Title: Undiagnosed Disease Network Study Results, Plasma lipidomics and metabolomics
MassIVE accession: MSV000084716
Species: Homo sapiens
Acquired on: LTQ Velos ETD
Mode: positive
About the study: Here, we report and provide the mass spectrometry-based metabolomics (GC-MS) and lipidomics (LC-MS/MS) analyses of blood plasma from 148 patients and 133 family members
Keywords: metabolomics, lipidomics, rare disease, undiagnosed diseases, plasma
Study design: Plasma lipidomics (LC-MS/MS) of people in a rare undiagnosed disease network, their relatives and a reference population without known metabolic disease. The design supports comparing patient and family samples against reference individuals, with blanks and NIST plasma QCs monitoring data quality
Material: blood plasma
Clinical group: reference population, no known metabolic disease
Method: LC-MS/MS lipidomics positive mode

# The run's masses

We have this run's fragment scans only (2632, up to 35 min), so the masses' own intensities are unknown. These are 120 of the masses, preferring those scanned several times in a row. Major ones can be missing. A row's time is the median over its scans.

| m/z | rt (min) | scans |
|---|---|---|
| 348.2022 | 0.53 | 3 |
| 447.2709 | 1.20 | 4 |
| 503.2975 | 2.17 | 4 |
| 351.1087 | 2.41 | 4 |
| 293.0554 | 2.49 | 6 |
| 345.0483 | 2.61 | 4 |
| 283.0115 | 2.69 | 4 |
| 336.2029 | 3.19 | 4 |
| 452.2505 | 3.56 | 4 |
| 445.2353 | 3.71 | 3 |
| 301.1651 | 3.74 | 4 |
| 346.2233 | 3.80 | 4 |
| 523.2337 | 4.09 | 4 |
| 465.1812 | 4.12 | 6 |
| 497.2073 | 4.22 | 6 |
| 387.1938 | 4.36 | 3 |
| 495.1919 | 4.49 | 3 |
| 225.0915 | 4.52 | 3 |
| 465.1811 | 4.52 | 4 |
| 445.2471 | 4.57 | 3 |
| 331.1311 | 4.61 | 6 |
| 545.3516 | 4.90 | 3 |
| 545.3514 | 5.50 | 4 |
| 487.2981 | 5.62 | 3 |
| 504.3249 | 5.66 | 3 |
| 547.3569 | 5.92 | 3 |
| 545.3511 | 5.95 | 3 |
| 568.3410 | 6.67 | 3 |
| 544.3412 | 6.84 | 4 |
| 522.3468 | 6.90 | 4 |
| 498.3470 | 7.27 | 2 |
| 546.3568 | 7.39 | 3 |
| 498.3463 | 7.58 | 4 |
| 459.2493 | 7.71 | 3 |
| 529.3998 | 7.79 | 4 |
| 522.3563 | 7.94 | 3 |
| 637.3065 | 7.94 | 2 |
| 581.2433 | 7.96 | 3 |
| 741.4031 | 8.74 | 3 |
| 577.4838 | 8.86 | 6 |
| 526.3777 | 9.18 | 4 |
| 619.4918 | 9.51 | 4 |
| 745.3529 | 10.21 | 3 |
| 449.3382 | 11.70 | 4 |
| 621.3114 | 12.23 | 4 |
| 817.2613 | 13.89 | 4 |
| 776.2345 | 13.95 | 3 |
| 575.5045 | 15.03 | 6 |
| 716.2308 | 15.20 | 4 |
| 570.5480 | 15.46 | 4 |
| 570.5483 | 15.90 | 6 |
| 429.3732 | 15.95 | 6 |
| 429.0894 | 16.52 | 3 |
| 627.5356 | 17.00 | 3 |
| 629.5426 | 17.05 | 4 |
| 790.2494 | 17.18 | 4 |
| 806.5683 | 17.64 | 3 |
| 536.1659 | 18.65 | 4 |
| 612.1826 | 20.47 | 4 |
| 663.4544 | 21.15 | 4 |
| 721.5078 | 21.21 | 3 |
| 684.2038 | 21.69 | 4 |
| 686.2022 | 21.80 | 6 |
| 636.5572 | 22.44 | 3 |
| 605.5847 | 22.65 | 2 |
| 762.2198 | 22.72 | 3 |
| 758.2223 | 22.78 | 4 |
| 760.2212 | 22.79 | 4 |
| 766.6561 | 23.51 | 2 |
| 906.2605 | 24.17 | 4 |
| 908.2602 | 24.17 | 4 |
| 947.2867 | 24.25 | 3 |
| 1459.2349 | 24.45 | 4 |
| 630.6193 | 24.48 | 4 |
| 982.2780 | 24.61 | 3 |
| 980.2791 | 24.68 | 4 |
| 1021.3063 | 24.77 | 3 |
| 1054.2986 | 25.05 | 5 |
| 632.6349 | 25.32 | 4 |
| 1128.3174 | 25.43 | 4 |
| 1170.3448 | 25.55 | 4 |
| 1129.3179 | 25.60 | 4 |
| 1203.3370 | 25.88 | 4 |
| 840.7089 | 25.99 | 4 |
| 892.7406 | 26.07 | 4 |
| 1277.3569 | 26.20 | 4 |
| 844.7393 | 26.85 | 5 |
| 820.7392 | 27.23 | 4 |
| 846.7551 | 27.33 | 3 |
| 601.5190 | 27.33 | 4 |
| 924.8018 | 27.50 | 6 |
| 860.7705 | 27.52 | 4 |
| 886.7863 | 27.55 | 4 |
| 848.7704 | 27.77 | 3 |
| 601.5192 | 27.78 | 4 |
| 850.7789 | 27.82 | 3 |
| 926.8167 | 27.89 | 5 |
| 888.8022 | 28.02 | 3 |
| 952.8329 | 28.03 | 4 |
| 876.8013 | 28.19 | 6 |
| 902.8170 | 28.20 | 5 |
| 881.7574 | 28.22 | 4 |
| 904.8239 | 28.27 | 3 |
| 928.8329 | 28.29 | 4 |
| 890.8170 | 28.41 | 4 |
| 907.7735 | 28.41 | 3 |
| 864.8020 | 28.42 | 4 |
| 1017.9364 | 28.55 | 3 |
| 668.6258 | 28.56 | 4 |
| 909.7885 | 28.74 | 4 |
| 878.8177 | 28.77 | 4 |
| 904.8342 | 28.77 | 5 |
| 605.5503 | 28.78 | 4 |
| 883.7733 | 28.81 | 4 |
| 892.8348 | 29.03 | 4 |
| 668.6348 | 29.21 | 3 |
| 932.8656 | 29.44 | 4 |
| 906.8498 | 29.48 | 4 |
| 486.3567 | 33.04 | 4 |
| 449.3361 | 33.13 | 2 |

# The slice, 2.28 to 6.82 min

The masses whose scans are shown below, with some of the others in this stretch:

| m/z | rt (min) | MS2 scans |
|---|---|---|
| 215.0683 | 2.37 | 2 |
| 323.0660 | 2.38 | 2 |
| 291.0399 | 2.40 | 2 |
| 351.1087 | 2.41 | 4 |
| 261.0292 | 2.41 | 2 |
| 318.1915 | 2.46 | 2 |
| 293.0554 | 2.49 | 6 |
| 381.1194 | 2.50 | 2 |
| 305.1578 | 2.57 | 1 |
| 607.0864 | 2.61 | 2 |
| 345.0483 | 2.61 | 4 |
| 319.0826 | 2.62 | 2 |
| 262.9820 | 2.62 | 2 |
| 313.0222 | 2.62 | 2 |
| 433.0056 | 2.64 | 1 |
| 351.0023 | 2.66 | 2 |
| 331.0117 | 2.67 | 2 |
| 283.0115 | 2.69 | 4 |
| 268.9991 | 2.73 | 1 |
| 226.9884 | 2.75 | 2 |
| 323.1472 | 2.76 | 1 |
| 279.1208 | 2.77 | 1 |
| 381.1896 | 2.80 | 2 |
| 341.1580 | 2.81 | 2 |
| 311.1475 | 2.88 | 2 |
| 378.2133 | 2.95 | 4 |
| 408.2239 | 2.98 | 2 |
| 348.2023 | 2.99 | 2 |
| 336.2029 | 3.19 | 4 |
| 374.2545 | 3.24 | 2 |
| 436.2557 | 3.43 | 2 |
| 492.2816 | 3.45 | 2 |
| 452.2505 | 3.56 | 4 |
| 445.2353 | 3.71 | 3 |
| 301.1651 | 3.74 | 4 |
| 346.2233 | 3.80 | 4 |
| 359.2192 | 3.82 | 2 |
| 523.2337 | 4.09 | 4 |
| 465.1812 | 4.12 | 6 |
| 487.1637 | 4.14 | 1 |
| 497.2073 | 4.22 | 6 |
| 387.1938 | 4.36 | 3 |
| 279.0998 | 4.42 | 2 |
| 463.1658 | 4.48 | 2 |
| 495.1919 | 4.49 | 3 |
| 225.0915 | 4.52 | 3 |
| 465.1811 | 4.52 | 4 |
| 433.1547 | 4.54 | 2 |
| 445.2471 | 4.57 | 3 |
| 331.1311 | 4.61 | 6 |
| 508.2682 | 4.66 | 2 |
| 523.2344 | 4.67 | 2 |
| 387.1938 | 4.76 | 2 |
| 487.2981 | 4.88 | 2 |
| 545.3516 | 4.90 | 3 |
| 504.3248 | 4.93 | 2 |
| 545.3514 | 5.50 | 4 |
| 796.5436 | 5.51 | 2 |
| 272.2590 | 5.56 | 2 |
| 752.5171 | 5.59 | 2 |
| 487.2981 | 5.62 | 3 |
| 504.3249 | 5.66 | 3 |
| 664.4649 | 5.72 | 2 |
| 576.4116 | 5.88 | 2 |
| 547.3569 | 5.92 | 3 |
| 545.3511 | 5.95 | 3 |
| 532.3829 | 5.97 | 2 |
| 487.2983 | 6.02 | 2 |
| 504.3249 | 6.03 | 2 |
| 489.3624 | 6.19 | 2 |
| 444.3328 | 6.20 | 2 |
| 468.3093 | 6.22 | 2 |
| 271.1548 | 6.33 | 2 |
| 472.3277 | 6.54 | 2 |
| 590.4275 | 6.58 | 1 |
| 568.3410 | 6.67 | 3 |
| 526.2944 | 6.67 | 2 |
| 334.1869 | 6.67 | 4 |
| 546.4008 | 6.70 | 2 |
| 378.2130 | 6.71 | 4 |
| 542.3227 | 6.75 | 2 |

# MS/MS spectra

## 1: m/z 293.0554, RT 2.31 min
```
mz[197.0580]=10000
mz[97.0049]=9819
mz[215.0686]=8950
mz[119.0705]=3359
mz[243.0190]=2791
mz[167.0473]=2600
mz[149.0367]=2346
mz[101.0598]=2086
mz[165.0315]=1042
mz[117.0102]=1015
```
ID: Likely inorganic or metal-containing ion. This scan alone may not settle the call. (p = 0.78)

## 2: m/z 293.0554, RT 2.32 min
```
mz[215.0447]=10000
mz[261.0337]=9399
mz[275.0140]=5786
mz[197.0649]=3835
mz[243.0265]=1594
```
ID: Likely inorganic or metal-containing ion. This scan alone may not settle the call. (p = 0.78)

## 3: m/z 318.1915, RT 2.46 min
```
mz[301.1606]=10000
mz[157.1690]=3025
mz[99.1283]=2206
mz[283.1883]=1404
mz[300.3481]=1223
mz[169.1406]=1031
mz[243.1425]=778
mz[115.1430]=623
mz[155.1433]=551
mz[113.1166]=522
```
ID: Ion formula C15H28NO6+; adduct and structure open. This scan alone may not settle the call.

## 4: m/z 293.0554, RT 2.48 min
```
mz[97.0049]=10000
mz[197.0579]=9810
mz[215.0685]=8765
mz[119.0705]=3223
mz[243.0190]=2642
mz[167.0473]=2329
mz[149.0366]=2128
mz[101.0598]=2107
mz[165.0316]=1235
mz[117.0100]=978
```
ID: Likely inorganic or metal-containing ion. This scan alone may not settle the call. (p = 0.78)

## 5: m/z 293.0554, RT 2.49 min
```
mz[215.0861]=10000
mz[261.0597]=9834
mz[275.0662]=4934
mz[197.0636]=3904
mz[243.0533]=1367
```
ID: Likely inorganic or metal-containing ion. This scan alone may not settle the call. (p = 0.78)

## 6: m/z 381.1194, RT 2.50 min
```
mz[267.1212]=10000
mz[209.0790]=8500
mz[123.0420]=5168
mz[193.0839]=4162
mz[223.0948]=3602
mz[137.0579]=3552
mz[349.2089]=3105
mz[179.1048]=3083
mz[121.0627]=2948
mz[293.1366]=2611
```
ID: Unknown.

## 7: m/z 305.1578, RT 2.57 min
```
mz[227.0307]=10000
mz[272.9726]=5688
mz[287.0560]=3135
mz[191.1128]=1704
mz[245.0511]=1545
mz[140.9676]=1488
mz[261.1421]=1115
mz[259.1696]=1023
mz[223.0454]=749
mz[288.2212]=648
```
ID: Ion formula C12H26NaO7+; adduct and structure open. Another ion of the same compound would help confirm this.

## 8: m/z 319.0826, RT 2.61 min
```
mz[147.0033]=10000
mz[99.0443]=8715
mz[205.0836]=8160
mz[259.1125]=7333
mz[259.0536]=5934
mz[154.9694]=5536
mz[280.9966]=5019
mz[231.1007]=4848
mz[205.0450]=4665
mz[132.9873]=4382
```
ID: Small ions: 99.0443 C5H7O2+.

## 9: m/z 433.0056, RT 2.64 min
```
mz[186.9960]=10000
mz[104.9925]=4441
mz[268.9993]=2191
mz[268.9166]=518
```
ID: Likely salt cluster ion: C10H15O10Na6+. (p = 0.87)

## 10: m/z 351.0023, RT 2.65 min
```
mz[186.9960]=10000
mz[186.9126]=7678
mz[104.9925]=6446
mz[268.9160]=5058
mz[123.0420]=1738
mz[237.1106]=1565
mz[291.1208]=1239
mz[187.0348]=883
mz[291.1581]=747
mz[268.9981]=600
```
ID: Likely salt cluster ion: C8H12O8Na5+. This scan alone may not settle the call. (p = 0.85)

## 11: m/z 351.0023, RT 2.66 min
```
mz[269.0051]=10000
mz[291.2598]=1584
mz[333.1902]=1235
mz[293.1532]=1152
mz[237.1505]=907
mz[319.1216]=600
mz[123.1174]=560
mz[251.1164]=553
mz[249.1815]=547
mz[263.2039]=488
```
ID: Likely salt cluster ion: C8H12O8Na5+. This scan alone may not settle the call. (p = 0.86)

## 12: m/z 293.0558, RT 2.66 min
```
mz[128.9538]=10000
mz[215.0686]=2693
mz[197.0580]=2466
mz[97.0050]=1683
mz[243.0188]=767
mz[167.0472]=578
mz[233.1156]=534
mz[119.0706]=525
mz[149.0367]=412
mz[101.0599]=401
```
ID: Likely inorganic or metal-containing ion. This scan alone may not settle the call. (p = 0.78)

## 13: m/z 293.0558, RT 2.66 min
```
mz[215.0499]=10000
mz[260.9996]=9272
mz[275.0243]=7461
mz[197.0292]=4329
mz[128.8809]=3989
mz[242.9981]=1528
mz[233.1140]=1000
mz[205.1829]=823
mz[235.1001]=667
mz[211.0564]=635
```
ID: Likely inorganic or metal-containing ion. This scan alone may not settle the call. (p = 0.78)

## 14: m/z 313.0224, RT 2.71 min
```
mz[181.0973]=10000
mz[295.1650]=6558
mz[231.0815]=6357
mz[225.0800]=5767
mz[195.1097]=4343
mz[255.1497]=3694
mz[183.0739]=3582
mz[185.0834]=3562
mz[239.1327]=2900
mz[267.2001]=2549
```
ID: Unknown.

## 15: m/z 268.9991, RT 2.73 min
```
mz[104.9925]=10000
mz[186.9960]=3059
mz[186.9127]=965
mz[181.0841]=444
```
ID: Tentative composition C10H7Cl2N4O+. This scan alone may not settle the call. Much of the strong signal is not assigned to this ion.

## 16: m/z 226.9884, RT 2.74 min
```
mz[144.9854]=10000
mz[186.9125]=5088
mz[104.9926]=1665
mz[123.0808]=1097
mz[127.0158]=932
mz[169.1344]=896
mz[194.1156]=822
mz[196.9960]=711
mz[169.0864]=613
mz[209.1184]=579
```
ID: Likely inorganic or metal-containing ion. This scan alone may not settle the call. (p = 0.78)

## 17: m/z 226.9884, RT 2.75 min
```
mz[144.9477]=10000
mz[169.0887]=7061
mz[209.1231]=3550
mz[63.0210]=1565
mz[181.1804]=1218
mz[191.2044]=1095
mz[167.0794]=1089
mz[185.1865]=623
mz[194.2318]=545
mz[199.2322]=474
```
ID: Likely inorganic or metal-containing ion. This scan alone may not settle the call. (p = 0.78)

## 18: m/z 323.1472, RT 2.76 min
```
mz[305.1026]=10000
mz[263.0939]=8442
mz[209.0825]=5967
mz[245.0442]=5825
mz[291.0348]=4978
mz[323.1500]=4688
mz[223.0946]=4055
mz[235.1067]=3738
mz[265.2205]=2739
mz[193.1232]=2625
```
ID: Tentative composition C15H24NaO6+. This scan alone may not settle the call. Much of the strong signal is not assigned to this ion.

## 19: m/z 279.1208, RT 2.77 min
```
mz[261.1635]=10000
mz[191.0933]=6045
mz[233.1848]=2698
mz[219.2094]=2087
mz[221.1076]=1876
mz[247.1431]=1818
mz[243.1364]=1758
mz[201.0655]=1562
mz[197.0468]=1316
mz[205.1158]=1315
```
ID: Tentative composition C13H20NaO5+. This scan alone may not settle the call. Much of the strong signal is not assigned to this ion.

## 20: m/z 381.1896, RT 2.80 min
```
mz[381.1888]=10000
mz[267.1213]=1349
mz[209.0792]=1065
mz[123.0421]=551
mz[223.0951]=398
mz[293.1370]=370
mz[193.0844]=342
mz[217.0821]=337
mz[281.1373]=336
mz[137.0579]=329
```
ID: Likely formula C18H30O7 ([M+Na]+, ion C18H30NaO7+). (p = 0.86).
Assigned peaks:
m/z 123.0421 C5H8NaO2+
m/z 137.0579 C6H10NaO2+
m/z 193.0844 C9H14NaO3+
m/z 209.0792 C9H14NaO4+
m/z 223.0951 C10H16NaO4+
m/z 267.1213 C12H20NaO5+
m/z 281.1373 C13H22NaO5+
m/z 293.1370 C14H22NaO5+ (loss of C4H8O2)
m/z 381.1888 C18H30NaO7+ (precursor)

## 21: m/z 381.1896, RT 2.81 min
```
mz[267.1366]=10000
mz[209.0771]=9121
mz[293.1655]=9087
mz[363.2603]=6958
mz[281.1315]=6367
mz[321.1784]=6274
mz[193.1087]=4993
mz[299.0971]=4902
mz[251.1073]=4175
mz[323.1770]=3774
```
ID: Tentative composition C18H30NaO7+. This scan alone may not settle the call. Much of the strong signal is not assigned to this ion.

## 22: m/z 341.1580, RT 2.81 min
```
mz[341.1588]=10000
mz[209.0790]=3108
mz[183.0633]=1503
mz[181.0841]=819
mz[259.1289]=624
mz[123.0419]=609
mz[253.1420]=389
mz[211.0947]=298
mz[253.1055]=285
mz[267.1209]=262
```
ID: Likely formula C15H26O7 ([M+Na]+, ion C15H26NaO7+). (p = 0.75).
Assigned peaks:
m/z 123.0419 C5H8NaO2+
m/z 181.0841 C8H14NaO3+
m/z 183.0633 C7H12NaO4+
m/z 209.0790 C9H14NaO4+
m/z 211.0947 C9H16NaO4+
m/z 253.1055 C11H18NaO5+ (loss of C4H8O2)
m/z 253.1420 C12H22NaO4+ (loss of C3H4O3)
m/z 267.1209 C12H20NaO5+ (loss of C3H6O2)
m/z 341.1588 C15H26NaO7+ (precursor)

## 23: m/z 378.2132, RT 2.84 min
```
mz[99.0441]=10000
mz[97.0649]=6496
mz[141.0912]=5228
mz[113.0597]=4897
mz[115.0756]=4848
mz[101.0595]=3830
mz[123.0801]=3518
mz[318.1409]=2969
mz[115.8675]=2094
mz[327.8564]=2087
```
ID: Tentative composition C17H32NO8+. This spectrum alone may not be enough to confirm it. (p = 0.56).
Assigned peaks:
m/z 97.0649 C6H9O+
m/z 99.0441 C5H7O2+
m/z 101.0595 C5H9O2+
m/z 113.0597 C6H9O2+
m/z 115.0756 C6H11O2+
m/z 123.0801 C8H11O+
m/z 141.0912 C8H13O2+

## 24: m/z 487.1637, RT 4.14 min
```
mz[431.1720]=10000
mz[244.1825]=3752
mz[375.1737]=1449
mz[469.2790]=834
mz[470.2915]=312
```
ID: Tentative formulas, best first: C29H24N2NaO4+, score 0.11.

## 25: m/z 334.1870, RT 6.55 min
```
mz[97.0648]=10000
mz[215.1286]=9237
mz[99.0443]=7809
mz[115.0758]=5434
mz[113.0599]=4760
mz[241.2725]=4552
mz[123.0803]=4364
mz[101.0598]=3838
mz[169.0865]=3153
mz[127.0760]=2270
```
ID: Likely formula C15H24O7 ([M+NH4]+, ion C15H28NO7+). This scan alone may not settle the call. (p = 0.70).
Assigned peaks:
m/z 97.0648 C6H9O+
m/z 99.0443 C5H7O2+
m/z 101.0598 C5H9O2+
m/z 113.0599 C6H9O2+
m/z 115.0758 C6H11O2+
m/z 123.0803 C8H11O+
m/z 127.0760 C7H11O2+
m/z 169.0865 C9H13O3+
m/z 215.1286 C11H19O4+

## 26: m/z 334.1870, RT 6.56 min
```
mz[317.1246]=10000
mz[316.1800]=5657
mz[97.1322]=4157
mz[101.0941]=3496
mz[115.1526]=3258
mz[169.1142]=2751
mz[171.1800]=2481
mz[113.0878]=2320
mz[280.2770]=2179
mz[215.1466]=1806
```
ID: Tentative composition C15H28NO7+. This scan alone may not settle the call. Much of the strong signal is not assigned to this ion.

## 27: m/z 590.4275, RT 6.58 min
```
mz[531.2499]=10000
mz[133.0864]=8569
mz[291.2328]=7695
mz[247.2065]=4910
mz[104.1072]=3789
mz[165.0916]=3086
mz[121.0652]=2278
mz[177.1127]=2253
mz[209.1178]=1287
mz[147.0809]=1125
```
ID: Ion formula C31H60NO9+; adduct and structure open. (p = 0.98).
Assigned peaks:
m/z 121.0652 C8H9O+
m/z 147.0809 C10H11O+
m/z 165.0916 C10H13O2+
m/z 209.1178 C12H17O3+
m/z 247.2065 C17H27O+
m/z 291.2328 C19H31O2+

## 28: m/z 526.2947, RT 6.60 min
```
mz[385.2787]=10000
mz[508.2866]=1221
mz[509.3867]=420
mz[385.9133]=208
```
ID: Tentative composition C27H45NO7P+. This scan alone may not settle the call.

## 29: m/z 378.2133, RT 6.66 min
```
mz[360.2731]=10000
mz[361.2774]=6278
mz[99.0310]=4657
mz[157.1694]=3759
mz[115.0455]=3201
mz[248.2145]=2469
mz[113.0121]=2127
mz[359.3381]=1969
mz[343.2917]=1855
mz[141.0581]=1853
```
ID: Not annotated.

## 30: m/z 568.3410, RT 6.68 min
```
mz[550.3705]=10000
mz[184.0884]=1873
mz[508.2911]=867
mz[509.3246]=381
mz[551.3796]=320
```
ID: Ion formula C30H51NO7P+; adduct and structure open. This scan alone may not settle the call. Much of the strong signal is not assigned to this ion.

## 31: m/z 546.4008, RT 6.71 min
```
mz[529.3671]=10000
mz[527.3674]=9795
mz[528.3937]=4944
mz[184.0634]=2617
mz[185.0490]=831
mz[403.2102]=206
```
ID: Ion formula C29H56NO8+; adduct and structure open. This scan alone may not settle the call.

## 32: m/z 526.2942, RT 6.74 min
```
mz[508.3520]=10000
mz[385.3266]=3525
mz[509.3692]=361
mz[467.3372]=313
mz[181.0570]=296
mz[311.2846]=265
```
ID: Tentative composition C30H36N7O2+. This scan alone may not settle the call. Much of the strong signal is not assigned to this ion.

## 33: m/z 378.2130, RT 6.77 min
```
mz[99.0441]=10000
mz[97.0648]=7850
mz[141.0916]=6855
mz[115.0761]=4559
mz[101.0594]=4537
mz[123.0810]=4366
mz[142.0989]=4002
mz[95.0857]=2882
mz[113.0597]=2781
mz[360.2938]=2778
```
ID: Tentative composition C17H32NO8+. This spectrum alone may not be enough to confirm it. (p = 0.58).
Assigned peaks:
m/z 95.0857 C7H11+
m/z 97.0648 C6H9O+
m/z 99.0441 C5H7O2+
m/z 101.0594 C5H9O2+
m/z 113.0597 C6H9O2+
m/z 115.0761 C6H11O2+
m/z 123.0810 C8H11O+
m/z 141.0916 C8H13O2+

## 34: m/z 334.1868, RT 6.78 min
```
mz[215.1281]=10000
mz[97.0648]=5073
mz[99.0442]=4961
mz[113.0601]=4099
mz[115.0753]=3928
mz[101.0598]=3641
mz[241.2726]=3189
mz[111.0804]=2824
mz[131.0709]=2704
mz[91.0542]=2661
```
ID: Likely formula C15H24O7 ([M+NH4]+, ion C15H28NO7+). This scan alone may not settle the call. (p = 0.73).
Assigned peaks:
m/z 91.0542 C7H7+
m/z 97.0648 C6H9O+
m/z 99.0442 C5H7O2+
m/z 101.0598 C5H9O2+
m/z 111.0804 C7H11O+
m/z 113.0601 C6H9O2+
m/z 115.0753 C6H11O2+
m/z 131.0709 C6H11O3+
m/z 215.1281 C11H19O4+

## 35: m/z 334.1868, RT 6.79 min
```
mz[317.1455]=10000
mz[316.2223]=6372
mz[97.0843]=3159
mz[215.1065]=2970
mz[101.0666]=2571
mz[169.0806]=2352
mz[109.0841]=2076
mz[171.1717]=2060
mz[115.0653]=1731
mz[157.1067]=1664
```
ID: Ion formula C15H28NO7+; adduct and structure open. This scan alone may not settle the call.

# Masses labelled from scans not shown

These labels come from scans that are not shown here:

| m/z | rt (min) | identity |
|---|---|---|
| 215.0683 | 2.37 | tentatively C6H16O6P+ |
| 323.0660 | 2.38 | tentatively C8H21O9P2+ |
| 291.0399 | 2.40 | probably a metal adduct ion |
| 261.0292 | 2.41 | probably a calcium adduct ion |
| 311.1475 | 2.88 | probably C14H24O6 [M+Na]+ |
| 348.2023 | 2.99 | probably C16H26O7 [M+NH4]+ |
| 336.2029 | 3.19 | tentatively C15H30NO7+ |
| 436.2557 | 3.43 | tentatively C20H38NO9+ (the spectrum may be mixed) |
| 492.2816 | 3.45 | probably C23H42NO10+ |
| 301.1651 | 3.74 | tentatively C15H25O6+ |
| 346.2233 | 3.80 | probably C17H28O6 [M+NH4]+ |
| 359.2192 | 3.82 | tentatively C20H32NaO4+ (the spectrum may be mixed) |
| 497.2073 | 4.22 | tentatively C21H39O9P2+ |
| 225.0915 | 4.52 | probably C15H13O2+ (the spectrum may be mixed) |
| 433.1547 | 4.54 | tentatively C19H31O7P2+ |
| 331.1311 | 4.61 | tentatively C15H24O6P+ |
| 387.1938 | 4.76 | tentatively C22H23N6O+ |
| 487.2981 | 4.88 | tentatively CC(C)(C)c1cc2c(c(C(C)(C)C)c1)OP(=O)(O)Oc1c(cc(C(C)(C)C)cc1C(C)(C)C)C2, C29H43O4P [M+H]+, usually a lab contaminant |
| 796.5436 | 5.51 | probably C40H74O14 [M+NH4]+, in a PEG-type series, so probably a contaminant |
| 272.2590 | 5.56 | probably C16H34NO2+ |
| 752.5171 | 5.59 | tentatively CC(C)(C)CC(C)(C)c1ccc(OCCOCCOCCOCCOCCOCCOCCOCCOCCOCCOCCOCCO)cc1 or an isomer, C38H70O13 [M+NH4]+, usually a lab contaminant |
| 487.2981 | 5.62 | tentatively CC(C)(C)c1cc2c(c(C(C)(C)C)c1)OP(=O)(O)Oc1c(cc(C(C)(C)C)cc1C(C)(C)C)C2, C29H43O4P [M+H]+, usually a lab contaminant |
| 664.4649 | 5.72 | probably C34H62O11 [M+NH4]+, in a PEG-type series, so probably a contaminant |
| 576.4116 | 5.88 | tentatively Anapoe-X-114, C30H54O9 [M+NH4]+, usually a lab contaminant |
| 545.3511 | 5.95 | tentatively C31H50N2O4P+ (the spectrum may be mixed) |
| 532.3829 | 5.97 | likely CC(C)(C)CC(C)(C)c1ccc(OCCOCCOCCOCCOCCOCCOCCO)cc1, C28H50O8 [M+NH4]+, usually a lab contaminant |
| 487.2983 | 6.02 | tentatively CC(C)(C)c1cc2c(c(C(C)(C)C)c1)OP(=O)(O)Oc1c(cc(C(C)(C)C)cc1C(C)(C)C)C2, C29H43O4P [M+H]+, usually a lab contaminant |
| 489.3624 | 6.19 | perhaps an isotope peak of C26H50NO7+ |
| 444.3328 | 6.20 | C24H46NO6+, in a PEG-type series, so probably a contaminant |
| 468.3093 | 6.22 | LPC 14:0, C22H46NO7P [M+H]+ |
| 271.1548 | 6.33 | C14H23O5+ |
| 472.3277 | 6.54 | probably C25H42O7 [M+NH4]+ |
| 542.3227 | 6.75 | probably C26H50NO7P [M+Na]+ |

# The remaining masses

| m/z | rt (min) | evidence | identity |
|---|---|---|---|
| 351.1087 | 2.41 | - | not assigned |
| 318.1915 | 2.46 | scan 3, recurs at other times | probably C15H28NO6+ (perhaps background, or a peak's tail) |
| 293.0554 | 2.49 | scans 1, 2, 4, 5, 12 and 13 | probably an inorganic or metal-containing ion |
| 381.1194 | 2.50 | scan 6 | not assigned |
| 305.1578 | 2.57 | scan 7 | probably C12H26NaO7+ |
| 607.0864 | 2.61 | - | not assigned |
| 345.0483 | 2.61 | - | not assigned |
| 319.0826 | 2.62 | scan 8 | not assigned |
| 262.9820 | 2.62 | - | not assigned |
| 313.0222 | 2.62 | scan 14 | not assigned |
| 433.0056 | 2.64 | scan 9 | probably a salt cluster ion |
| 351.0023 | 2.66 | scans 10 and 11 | probably a salt cluster ion |
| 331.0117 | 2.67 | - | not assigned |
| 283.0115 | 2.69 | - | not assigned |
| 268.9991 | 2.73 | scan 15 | tentatively C10H7Cl2N4O+ (the spectrum may be mixed) |
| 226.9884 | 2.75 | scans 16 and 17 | probably an inorganic or metal-containing ion |
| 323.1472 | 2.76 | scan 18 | tentatively C15H24NaO6+ (the spectrum may be mixed) |
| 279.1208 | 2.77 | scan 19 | tentatively C13H20NaO5+ (the spectrum may be mixed) |
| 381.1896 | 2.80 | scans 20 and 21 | probably C18H30O7 [M+Na]+ |
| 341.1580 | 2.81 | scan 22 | probably C15H26O7 [M+Na]+ |
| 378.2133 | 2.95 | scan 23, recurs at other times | tentatively C17H32NO8+ (perhaps background, or a peak's tail) |
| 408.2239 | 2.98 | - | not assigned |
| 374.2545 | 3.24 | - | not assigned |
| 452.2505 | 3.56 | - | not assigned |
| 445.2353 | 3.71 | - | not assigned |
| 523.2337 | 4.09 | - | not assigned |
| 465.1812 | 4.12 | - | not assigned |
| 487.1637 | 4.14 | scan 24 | not assigned |
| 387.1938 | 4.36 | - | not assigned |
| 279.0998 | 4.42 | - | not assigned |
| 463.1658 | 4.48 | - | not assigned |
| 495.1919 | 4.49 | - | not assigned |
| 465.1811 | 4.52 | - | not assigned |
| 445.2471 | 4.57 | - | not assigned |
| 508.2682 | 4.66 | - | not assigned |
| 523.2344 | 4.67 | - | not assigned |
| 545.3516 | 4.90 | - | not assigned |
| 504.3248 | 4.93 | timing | probably [M+NH4]+ of the molecule that gives 487.2981 (C29H43O4P), usually a lab contaminant |
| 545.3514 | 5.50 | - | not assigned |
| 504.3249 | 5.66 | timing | probably [M+NH4]+ of the molecule that gives 487.2981 (C29H43O4P), usually a lab contaminant |
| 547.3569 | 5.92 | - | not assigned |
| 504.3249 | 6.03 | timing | probably [M+NH4]+ of the molecule that gives 487.2983 (C29H43O4P), usually a lab contaminant |
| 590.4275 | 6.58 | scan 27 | C31H60NO9+, in a PEG-type series, so probably a contaminant |
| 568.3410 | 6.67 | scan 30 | probably C30H51NO7P+ (the spectrum may be mixed) |
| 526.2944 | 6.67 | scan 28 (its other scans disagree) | tentatively C27H45NO7P+ |
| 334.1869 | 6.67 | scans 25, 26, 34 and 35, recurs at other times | probably C15H24O7 [M+NH4]+ (perhaps background, or a peak's tail) |
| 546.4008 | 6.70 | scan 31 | probably C29H56NO8+, in a PEG-type series, so probably a contaminant |
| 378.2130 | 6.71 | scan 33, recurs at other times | tentatively C17H32NO8+ (perhaps background, or a peak's tail) |

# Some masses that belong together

- At 4.88 min, 2 masses probably come from one molecule, tentatively CC(C)(C)c1cc2c(c(C(C)(C)C)c1)OP(=O)(O)Oc1c(cc(C(C)(C)C)cc1C(C)(C)C)C2 (C29H43O4P), usually a lab contaminant: 487.2981 [M+H]+ and 504.3248 [M+NH4]+.
- At 5.62 min, 2 masses probably come from one molecule, tentatively CC(C)(C)c1cc2c(c(C(C)(C)C)c1)OP(=O)(O)Oc1c(cc(C(C)(C)C)cc1C(C)(C)C)C2 (C29H43O4P), usually a lab contaminant: 487.2981 [M+H]+ and 504.3249 [M+NH4]+.
- At 6.02 min, 2 masses probably come from one molecule, tentatively CC(C)(C)c1cc2c(c(C(C)(C)C)c1)OP(=O)(O)Oc1c(cc(C(C)(C)C)cc1C(C)(C)C)C2 (C29H43O4P), usually a lab contaminant: 487.2983 [M+H]+ and 504.3249 [M+NH4]+.